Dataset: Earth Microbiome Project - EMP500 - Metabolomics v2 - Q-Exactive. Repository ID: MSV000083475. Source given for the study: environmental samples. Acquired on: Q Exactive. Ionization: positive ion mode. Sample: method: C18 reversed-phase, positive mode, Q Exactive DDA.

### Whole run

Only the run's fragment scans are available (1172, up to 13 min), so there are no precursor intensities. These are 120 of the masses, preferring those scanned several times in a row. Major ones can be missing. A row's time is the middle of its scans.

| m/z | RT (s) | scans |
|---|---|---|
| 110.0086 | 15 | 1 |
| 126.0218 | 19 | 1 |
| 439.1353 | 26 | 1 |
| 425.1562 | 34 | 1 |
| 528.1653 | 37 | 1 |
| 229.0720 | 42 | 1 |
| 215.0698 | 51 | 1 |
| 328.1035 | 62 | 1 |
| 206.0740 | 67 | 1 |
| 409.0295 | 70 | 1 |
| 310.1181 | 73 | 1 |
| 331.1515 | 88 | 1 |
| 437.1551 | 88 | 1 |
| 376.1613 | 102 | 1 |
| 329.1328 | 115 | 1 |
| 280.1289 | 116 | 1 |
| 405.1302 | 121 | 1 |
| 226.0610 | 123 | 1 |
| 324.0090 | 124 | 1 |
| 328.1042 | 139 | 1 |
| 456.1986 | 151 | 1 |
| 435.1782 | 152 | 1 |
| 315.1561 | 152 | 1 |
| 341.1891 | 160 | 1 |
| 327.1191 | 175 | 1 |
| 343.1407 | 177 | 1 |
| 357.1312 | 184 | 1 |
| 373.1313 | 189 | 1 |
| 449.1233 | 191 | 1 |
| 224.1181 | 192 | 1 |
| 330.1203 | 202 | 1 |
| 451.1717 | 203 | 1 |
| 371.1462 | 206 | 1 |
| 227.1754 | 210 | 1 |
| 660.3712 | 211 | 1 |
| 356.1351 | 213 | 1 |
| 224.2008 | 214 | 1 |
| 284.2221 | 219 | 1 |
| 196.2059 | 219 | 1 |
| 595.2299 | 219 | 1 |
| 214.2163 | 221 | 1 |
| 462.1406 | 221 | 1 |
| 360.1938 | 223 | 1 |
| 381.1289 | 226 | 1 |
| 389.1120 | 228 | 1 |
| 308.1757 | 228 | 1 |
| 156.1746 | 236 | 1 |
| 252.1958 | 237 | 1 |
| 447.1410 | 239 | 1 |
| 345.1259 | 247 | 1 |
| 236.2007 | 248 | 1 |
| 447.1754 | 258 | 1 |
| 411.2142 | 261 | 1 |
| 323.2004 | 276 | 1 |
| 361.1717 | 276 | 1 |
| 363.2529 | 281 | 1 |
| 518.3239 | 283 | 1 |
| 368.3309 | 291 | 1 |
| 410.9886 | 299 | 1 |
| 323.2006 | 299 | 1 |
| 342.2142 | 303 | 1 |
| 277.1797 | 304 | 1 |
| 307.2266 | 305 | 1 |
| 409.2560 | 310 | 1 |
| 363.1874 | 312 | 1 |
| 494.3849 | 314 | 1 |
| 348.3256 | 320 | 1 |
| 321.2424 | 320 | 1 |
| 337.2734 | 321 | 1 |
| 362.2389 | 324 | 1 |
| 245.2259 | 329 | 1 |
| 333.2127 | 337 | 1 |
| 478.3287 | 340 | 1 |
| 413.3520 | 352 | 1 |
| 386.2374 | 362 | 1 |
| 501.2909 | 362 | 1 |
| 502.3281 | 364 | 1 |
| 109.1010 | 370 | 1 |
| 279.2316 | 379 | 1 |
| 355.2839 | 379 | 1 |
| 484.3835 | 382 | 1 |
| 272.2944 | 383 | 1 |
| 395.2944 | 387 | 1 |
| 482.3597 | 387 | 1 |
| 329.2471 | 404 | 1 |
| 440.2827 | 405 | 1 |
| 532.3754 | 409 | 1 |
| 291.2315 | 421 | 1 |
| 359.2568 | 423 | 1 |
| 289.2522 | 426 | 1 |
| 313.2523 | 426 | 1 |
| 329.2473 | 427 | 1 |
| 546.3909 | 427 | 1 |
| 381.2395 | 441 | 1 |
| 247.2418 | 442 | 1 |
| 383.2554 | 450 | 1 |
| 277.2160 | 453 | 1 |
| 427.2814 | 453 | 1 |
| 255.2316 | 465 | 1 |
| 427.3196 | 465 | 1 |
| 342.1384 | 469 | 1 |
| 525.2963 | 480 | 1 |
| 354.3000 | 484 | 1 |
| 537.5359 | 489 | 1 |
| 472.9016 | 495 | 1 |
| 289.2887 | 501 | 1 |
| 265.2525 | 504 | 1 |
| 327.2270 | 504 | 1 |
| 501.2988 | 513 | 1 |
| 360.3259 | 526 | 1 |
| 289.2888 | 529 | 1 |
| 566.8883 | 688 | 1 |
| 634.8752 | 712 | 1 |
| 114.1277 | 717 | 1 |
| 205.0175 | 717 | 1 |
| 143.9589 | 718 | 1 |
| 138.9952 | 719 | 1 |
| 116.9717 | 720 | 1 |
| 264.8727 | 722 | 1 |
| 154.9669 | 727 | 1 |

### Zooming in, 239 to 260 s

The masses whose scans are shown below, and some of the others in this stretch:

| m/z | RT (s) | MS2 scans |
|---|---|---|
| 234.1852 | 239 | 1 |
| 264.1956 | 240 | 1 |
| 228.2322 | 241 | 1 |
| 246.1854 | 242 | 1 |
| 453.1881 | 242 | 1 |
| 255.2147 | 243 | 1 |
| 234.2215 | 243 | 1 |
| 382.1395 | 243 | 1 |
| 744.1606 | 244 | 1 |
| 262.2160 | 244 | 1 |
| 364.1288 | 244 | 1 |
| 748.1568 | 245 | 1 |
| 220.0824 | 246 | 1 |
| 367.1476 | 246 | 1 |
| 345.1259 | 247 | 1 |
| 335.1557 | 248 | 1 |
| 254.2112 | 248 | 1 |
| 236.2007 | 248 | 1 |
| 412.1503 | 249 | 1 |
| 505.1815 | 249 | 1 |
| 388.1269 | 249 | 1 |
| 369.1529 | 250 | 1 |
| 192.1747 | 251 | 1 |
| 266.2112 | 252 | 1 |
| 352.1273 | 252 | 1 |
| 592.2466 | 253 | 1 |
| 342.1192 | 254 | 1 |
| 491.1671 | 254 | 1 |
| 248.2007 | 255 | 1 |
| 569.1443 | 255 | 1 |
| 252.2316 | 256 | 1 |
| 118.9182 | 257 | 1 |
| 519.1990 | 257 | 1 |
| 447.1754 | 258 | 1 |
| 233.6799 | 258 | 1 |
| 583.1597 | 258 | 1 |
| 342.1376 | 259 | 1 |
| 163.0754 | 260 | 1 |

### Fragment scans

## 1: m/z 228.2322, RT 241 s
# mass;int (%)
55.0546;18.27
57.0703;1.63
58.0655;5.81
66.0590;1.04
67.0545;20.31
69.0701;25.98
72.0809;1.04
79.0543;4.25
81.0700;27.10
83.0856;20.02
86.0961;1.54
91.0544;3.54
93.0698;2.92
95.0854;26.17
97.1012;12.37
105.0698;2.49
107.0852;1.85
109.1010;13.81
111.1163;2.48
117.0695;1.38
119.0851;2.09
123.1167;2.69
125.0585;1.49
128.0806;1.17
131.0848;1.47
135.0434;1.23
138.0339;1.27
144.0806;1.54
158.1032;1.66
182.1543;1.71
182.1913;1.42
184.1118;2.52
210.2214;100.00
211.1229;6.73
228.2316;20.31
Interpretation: Ion formula C14H30NO+; adduct and structure open.
Assigned peaks:
- m/z 228.2316 C14H30NO+ (precursor)
- m/z 210.2214 C14H28N+
- m/z 109.1010 C8H13+
- m/z 97.1012 C7H13+
- m/z 95.0854 C7H11+
- m/z 83.0856 C6H11+
- m/z 81.0700 C6H9+
- m/z 79.0543 C6H7+
- m/z 69.0701 C5H9+
- m/z 67.0545 C5H7+
- m/z 58.0655 C3H8N+
- m/z 55.0546 C4H7+

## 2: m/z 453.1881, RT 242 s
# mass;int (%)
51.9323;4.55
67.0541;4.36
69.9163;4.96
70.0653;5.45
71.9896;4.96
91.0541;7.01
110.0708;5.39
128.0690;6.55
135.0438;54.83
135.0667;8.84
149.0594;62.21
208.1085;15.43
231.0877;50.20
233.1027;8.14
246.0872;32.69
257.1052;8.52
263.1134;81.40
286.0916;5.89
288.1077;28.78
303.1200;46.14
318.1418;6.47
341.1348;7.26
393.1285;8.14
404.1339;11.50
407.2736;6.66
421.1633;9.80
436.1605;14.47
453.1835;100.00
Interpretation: Precursor loses NH3 to 436.1605. Low-mass fragments fit 135.0667 C6H7N4+, 110.0708 C5H8N3+, 91.0541 C7H7+, 70.0653 C4H8N+, 67.0541 C5H7+. No formula scored well. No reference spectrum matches.

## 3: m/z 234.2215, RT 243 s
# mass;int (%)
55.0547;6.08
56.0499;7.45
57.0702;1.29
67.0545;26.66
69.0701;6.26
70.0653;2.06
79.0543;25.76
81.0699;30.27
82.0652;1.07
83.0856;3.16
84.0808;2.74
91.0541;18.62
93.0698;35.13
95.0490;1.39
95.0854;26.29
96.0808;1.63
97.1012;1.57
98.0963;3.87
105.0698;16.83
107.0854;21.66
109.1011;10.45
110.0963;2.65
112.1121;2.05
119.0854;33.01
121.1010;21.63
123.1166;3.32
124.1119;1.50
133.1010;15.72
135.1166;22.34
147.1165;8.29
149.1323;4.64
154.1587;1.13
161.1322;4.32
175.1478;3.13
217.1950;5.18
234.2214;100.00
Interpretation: Ion formula C16H28N+; adduct and structure open.
Assigned peaks:
- m/z 234.2214 C16H28N+ (precursor)
- m/z 217.1950 C16H25+
- m/z 175.1478 C13H19+
- m/z 161.1322 C12H17+
- m/z 149.1323 C11H17+
- m/z 147.1165 C11H15+
- m/z 135.1166 C10H15+
- m/z 133.1010 C10H13+
- m/z 124.1119 C8H14N+
- m/z 123.1166 C9H15+
- m/z 121.1010 C9H13+
- m/z 119.0854 C9H11+
- m/z 112.1121 C7H14N+
- m/z 110.0963 C7H12N+
- m/z 109.1011 C8H13+
- m/z 107.0854 C8H11+
- m/z 105.0698 C8H9+
- m/z 98.0963 C6H12N+
- m/z 97.1012 C7H13+
- m/z 96.0808 C6H10N+
- m/z 95.0854 C7H11+
- m/z 93.0698 C7H9+
- m/z 91.0541 C7H7+
- m/z 84.0808 C5H10N+
- m/z 83.0856 C6H11+
- m/z 81.0699 C6H9+
- m/z 79.0543 C6H7+
- m/z 70.0653 C4H8N+
- m/z 69.0701 C5H9+
- m/z 67.0545 C5H7+
- m/z 56.0499 C3H6N+
- m/z 55.0547 C4H7+

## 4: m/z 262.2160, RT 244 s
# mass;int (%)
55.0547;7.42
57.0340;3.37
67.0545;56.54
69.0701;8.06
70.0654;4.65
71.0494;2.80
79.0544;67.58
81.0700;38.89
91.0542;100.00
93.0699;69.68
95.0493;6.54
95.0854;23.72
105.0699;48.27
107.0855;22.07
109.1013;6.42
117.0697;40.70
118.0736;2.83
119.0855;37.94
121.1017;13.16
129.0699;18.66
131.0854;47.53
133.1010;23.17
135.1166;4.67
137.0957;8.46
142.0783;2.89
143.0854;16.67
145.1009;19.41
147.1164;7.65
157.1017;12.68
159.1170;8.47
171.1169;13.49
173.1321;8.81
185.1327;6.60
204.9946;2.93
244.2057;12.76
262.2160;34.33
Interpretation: Ion formula C17H28NO+; adduct and structure open.
Assigned peaks:
- m/z 262.2160 C17H28NO+ (precursor)
- m/z 244.2057 C17H26N+
- m/z 185.1327 C14H17+
- m/z 173.1321 C13H17+
- m/z 159.1170 C12H15+
- m/z 147.1164 C11H15+
- m/z 145.1009 C11H13+
- m/z 143.0854 C11H11+
- m/z 137.0957 C9H13O+
- m/z 135.1166 C10H15+
- m/z 133.1010 C10H13+
- m/z 131.0854 C10H11+
- m/z 129.0699 C10H9+
- m/z 121.1017 C9H13+
- m/z 119.0855 C9H11+
- m/z 117.0697 C9H9+
- m/z 109.1013 C8H13+
- m/z 107.0855 C8H11+
- m/z 105.0699 C8H9+
- m/z 95.0854 C7H11+
- m/z 95.0493 C6H7O+
- m/z 93.0699 C7H9+
- m/z 91.0542 C7H7+
- m/z 81.0700 C6H9+
- m/z 79.0544 C6H7+
- m/z 70.0654 C4H8N+
- m/z 69.0701 C5H9+
- m/z 67.0545 C5H7+
- m/z 55.0547 C4H7+

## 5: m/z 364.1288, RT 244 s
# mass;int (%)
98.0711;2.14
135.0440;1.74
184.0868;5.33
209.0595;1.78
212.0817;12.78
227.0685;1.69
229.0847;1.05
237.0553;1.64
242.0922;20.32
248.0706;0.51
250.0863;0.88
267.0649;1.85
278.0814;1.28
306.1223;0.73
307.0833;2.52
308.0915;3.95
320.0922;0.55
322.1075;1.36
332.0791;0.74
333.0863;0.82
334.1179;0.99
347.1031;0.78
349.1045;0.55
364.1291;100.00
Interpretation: Ion formula C20H18N3O4+; adduct and structure open.
Assigned peaks:
- m/z 364.1291 C20H18N3O4+ (precursor)
- m/z 334.1179 C19H16N3O3+
- m/z 333.0863 C19H13N2O4+
- m/z 322.1075 C19H16NO4+
- m/z 308.0915 C18H14NO4+
- m/z 307.0833 C18H13NO4+•
- m/z 278.0814 C17H12NO3+
- m/z 267.0649 C16H11O4+
- m/z 250.0863 C16H12NO2+
- m/z 242.0922 C13H12N3O2+
- m/z 229.0847 C14H13O3+
- m/z 212.0817 C12H10N3O+
- m/z 209.0595 C14H9O2+
- m/z 184.0868 C11H10N3+
- m/z 135.0440 C8H7O2+
- m/z 98.0711 C4H8N3+

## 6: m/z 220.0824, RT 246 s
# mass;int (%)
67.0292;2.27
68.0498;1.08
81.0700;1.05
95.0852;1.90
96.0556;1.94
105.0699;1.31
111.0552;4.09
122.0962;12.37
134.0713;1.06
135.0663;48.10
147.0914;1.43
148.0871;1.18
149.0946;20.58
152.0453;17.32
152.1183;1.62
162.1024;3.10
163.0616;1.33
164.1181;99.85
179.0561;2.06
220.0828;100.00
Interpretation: Ion formula C9H10N5O2+; adduct and structure open. May be an in-source fragment.

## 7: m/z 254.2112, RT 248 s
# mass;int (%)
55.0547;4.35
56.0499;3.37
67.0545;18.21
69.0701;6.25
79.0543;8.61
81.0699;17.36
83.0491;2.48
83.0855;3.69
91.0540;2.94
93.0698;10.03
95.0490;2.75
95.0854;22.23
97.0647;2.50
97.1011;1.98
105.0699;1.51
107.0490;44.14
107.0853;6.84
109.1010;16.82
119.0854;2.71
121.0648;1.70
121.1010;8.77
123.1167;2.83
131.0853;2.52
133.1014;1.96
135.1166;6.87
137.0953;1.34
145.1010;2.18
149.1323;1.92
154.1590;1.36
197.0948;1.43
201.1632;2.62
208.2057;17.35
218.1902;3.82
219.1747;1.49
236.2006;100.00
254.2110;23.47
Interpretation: Ion formula C15H28NO2+; adduct and structure open.
Assigned peaks:
- m/z 254.2110 C15H28NO2+ (precursor)
- m/z 236.2006 C15H26NO+
- m/z 208.2057 C14H26N+
- m/z 135.1166 C10H15+
- m/z 121.1010 C9H13+
- m/z 109.1010 C8H13+
- m/z 107.0853 C8H11+
- m/z 107.0490 C7H7O+
- m/z 95.0854 C7H11+
- m/z 93.0698 C7H9+
- m/z 81.0699 C6H9+
- m/z 79.0543 C6H7+
- m/z 69.0701 C5H9+
- m/z 67.0545 C5H7+
- m/z 55.0547 C4H7+

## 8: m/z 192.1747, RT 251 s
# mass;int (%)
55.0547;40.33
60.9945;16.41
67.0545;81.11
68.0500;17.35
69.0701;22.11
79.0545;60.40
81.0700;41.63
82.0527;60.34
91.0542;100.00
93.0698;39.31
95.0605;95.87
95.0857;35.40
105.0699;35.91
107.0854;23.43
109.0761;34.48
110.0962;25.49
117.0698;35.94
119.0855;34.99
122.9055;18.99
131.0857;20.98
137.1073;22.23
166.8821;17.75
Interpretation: Best ion formula, uncertain: C13H22N+.
Assigned peaks:
- m/z 119.0855 C9H11+
- m/z 110.0962 C7H12N+
- m/z 107.0854 C8H11+
- m/z 105.0699 C8H9+
- m/z 95.0857 C7H11+
- m/z 93.0698 C7H9+
- m/z 91.0542 C7H7+
- m/z 81.0700 C6H9+
- m/z 79.0545 C6H7+
- m/z 69.0701 C5H9+
- m/z 68.0500 C4H6N+
- m/z 67.0545 C5H7+
- m/z 55.0547 C4H7+

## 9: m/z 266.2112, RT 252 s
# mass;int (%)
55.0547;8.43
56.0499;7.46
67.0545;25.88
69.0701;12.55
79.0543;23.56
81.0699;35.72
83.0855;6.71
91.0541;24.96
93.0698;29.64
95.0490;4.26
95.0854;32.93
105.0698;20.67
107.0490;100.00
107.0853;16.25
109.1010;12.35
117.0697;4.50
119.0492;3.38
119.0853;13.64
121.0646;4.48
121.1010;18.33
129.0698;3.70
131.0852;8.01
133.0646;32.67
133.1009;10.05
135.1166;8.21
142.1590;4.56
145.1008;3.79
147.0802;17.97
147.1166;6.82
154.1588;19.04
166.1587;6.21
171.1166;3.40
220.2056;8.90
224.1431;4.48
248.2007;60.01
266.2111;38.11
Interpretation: Ion formula C16H28NO2+; adduct and structure open.
Assigned peaks:
- m/z 266.2111 C16H28NO2+ (precursor)
- m/z 248.2007 C16H26NO+
- m/z 220.2056 C15H26N+
- m/z 166.1587 C11H20N+
- m/z 154.1588 C10H20N+
- m/z 147.1166 C11H15+
- m/z 142.1590 C9H20N+
- m/z 135.1166 C10H15+
- m/z 133.1009 C10H13+
- m/z 133.0646 C9H9O+
- m/z 131.0852 C10H11+
- m/z 121.1010 C9H13+
- m/z 121.0646 C8H9O+
- m/z 119.0853 C9H11+
- m/z 117.0697 C9H9+
- m/z 109.1010 C8H13+
- m/z 107.0853 C8H11+
- m/z 107.0490 C7H7O+
- m/z 105.0698 C8H9+
- m/z 95.0854 C7H11+
- m/z 95.0490 C6H7O+
- m/z 93.0698 C7H9+
- m/z 91.0541 C7H7+
- m/z 83.0855 C6H11+
- m/z 81.0699 C6H9+
- m/z 79.0543 C6H7+
- m/z 69.0701 C5H9+
- m/z 67.0545 C5H7+
- m/z 56.0499 C3H6N+
- m/z 55.0547 C4H7+

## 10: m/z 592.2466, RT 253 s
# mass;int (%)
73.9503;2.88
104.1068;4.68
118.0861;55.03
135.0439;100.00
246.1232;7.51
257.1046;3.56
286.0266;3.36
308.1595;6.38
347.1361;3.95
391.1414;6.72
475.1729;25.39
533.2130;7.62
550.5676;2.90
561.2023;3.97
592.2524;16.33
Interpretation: Low-mass fragments fit 118.0861 C5H12NO2+. Ranked ion formulas (unconfirmed): C32H38N3O6S+ 0.22. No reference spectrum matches.

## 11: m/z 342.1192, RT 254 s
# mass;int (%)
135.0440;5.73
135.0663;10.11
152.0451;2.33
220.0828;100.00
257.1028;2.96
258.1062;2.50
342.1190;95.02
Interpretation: [M+H]+ of C16H15N5O4; a weak lead is clathridine A, CN1C(=O)N=C(Nc2nc(Cc3ccc4c(c3)OCO4)cn2C)C1=O or something close to it.
Chance of each structure for C16H15N5O4 [M+H]+:
- clathridine A, CN1C(=O)N=C(Nc2nc(Cc3ccc4c(c3)OCO4)cn2C)C1=O, p=33%
- CNC1=NC(=Nc2nc(Cc3ccc4c(c3)OCO4)cn2C)C(=O)O1, p=20%
- other, p=47%
Assigned peaks:
- m/z 342.1190 C16H16N5O4+ (precursor)
- m/z 220.0828 C9H10N5O2+
- m/z 135.0663 C6H7N4+
- m/z 135.0440 C8H7O2+

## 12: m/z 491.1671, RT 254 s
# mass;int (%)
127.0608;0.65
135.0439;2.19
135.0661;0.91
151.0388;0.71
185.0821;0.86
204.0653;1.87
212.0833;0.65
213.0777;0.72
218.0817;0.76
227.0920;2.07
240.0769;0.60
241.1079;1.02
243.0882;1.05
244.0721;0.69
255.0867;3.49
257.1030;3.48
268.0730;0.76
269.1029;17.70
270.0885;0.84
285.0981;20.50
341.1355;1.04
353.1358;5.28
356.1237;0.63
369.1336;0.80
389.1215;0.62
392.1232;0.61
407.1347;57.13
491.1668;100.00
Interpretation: No formula scored well. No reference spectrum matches.

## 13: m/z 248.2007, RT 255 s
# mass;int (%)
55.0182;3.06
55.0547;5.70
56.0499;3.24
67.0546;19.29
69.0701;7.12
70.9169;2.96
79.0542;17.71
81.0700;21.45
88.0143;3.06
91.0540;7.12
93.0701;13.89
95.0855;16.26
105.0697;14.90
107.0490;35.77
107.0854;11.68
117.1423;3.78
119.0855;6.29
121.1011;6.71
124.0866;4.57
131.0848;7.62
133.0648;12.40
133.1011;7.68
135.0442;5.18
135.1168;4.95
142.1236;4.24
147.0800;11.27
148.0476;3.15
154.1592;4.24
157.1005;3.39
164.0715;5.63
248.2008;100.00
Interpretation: Ion formula C16H26NO+; adduct and structure open.
Assigned peaks:
- m/z 248.2008 C16H26NO+ (precursor)
- m/z 154.1592 C10H20N+
- m/z 147.0800 C10H11O+
- m/z 135.1168 C10H15+
- m/z 133.1011 C10H13+
- m/z 133.0648 C9H9O+
- m/z 131.0848 C10H11+
- m/z 121.1011 C9H13+
- m/z 119.0855 C9H11+
- m/z 107.0854 C8H11+
- m/z 107.0490 C7H7O+
- m/z 105.0697 C8H9+
- m/z 95.0855 C7H11+
- m/z 93.0701 C7H9+
- m/z 91.0540 C7H7+
- m/z 81.0700 C6H9+
- m/z 79.0542 C6H7+
- m/z 69.0701 C5H9+
- m/z 67.0546 C5H7+
- m/z 56.0499 C3H6N+
- m/z 55.0547 C4H7+
- m/z 55.0182 C3H3O+

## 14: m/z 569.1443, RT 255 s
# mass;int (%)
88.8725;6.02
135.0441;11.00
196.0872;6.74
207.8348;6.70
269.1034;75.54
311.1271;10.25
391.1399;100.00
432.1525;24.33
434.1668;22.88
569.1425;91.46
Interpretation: No formula scored well. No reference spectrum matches.

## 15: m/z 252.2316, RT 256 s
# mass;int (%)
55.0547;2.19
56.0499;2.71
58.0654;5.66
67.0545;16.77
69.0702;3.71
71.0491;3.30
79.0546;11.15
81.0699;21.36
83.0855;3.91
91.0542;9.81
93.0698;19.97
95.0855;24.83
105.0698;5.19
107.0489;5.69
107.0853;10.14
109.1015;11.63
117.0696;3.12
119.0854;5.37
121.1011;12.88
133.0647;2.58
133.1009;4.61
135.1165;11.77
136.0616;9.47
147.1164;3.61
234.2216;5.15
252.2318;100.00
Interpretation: Ion formula C16H30NO+; adduct and structure open.
Assigned peaks:
- m/z 252.2318 C16H30NO+ (precursor)
- m/z 234.2216 C16H28N+
- m/z 135.1165 C10H15+
- m/z 133.1009 C10H13+
- m/z 121.1011 C9H13+
- m/z 119.0854 C9H11+
- m/z 117.0696 C9H9+
- m/z 109.1015 C8H13+
- m/z 107.0853 C8H11+
- m/z 107.0489 C7H7O+
- m/z 105.0698 C8H9+
- m/z 95.0855 C7H11+
- m/z 93.0698 C7H9+
- m/z 91.0542 C7H7+
- m/z 83.0855 C6H11+
- m/z 81.0699 C6H9+
- m/z 79.0546 C6H7+
- m/z 71.0491 C4H7O+
- m/z 69.0702 C5H9+
- m/z 67.0545 C5H7+
- m/z 58.0654 C3H8N+
- m/z 56.0499 C3H6N+
- m/z 55.0547 C4H7+

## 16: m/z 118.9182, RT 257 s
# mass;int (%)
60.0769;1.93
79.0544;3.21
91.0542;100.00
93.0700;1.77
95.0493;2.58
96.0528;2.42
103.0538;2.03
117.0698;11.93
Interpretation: No formula scored well. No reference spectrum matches.

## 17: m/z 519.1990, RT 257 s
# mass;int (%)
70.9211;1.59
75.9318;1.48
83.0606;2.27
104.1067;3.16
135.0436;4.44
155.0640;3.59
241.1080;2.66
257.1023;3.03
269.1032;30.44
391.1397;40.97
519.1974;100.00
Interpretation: Best ion formula, uncertain: C25H36KO9+. This ion alone may not settle the call.

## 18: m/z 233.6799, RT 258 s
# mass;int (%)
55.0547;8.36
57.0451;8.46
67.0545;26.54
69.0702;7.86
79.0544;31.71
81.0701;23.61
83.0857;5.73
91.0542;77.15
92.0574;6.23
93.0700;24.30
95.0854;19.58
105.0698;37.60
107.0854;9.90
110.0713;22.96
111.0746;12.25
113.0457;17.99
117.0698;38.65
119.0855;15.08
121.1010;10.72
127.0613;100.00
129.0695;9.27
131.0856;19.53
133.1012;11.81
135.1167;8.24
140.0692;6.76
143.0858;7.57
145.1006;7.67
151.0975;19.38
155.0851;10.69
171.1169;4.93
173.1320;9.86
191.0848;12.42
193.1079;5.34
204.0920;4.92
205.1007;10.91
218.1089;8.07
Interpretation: No formula scored well. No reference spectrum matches.

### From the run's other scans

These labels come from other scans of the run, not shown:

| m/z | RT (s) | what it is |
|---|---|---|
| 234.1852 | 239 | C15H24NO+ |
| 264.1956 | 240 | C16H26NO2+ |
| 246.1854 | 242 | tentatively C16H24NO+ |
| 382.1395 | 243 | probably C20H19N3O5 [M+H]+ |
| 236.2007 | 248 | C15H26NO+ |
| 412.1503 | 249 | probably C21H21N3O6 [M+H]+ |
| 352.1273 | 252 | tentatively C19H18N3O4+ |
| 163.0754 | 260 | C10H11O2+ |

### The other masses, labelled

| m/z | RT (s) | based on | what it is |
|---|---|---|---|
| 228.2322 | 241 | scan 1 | C14H30NO+ |
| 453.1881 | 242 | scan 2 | unknown |
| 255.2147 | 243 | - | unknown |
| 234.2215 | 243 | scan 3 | C16H28N+ |
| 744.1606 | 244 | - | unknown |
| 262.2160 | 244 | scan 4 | C17H28NO+ |
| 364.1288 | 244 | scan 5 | C20H18N3O4+ |
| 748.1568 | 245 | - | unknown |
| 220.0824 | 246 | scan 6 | probably C9H10N5O2+ |
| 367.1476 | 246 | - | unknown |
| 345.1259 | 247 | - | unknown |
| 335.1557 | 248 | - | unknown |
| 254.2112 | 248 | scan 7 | C15H28NO2+ |
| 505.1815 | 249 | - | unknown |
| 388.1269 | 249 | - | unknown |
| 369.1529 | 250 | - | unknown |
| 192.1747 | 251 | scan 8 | tentatively C13H22N+ |
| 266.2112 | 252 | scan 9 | C16H28NO2+ |
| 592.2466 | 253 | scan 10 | unknown |
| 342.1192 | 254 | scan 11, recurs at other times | tentatively clathridine A or an isomer, C16H15N5O4 [M+H]+ (perhaps background, or a peak's tail) |
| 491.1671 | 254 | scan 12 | unknown |
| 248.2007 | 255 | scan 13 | C16H26NO+ |
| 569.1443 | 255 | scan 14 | unknown |
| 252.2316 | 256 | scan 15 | C16H30NO+ |
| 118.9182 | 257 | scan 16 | unknown |
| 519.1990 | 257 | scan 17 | tentatively C25H36KO9+ |
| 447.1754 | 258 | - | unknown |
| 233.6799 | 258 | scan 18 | unknown |
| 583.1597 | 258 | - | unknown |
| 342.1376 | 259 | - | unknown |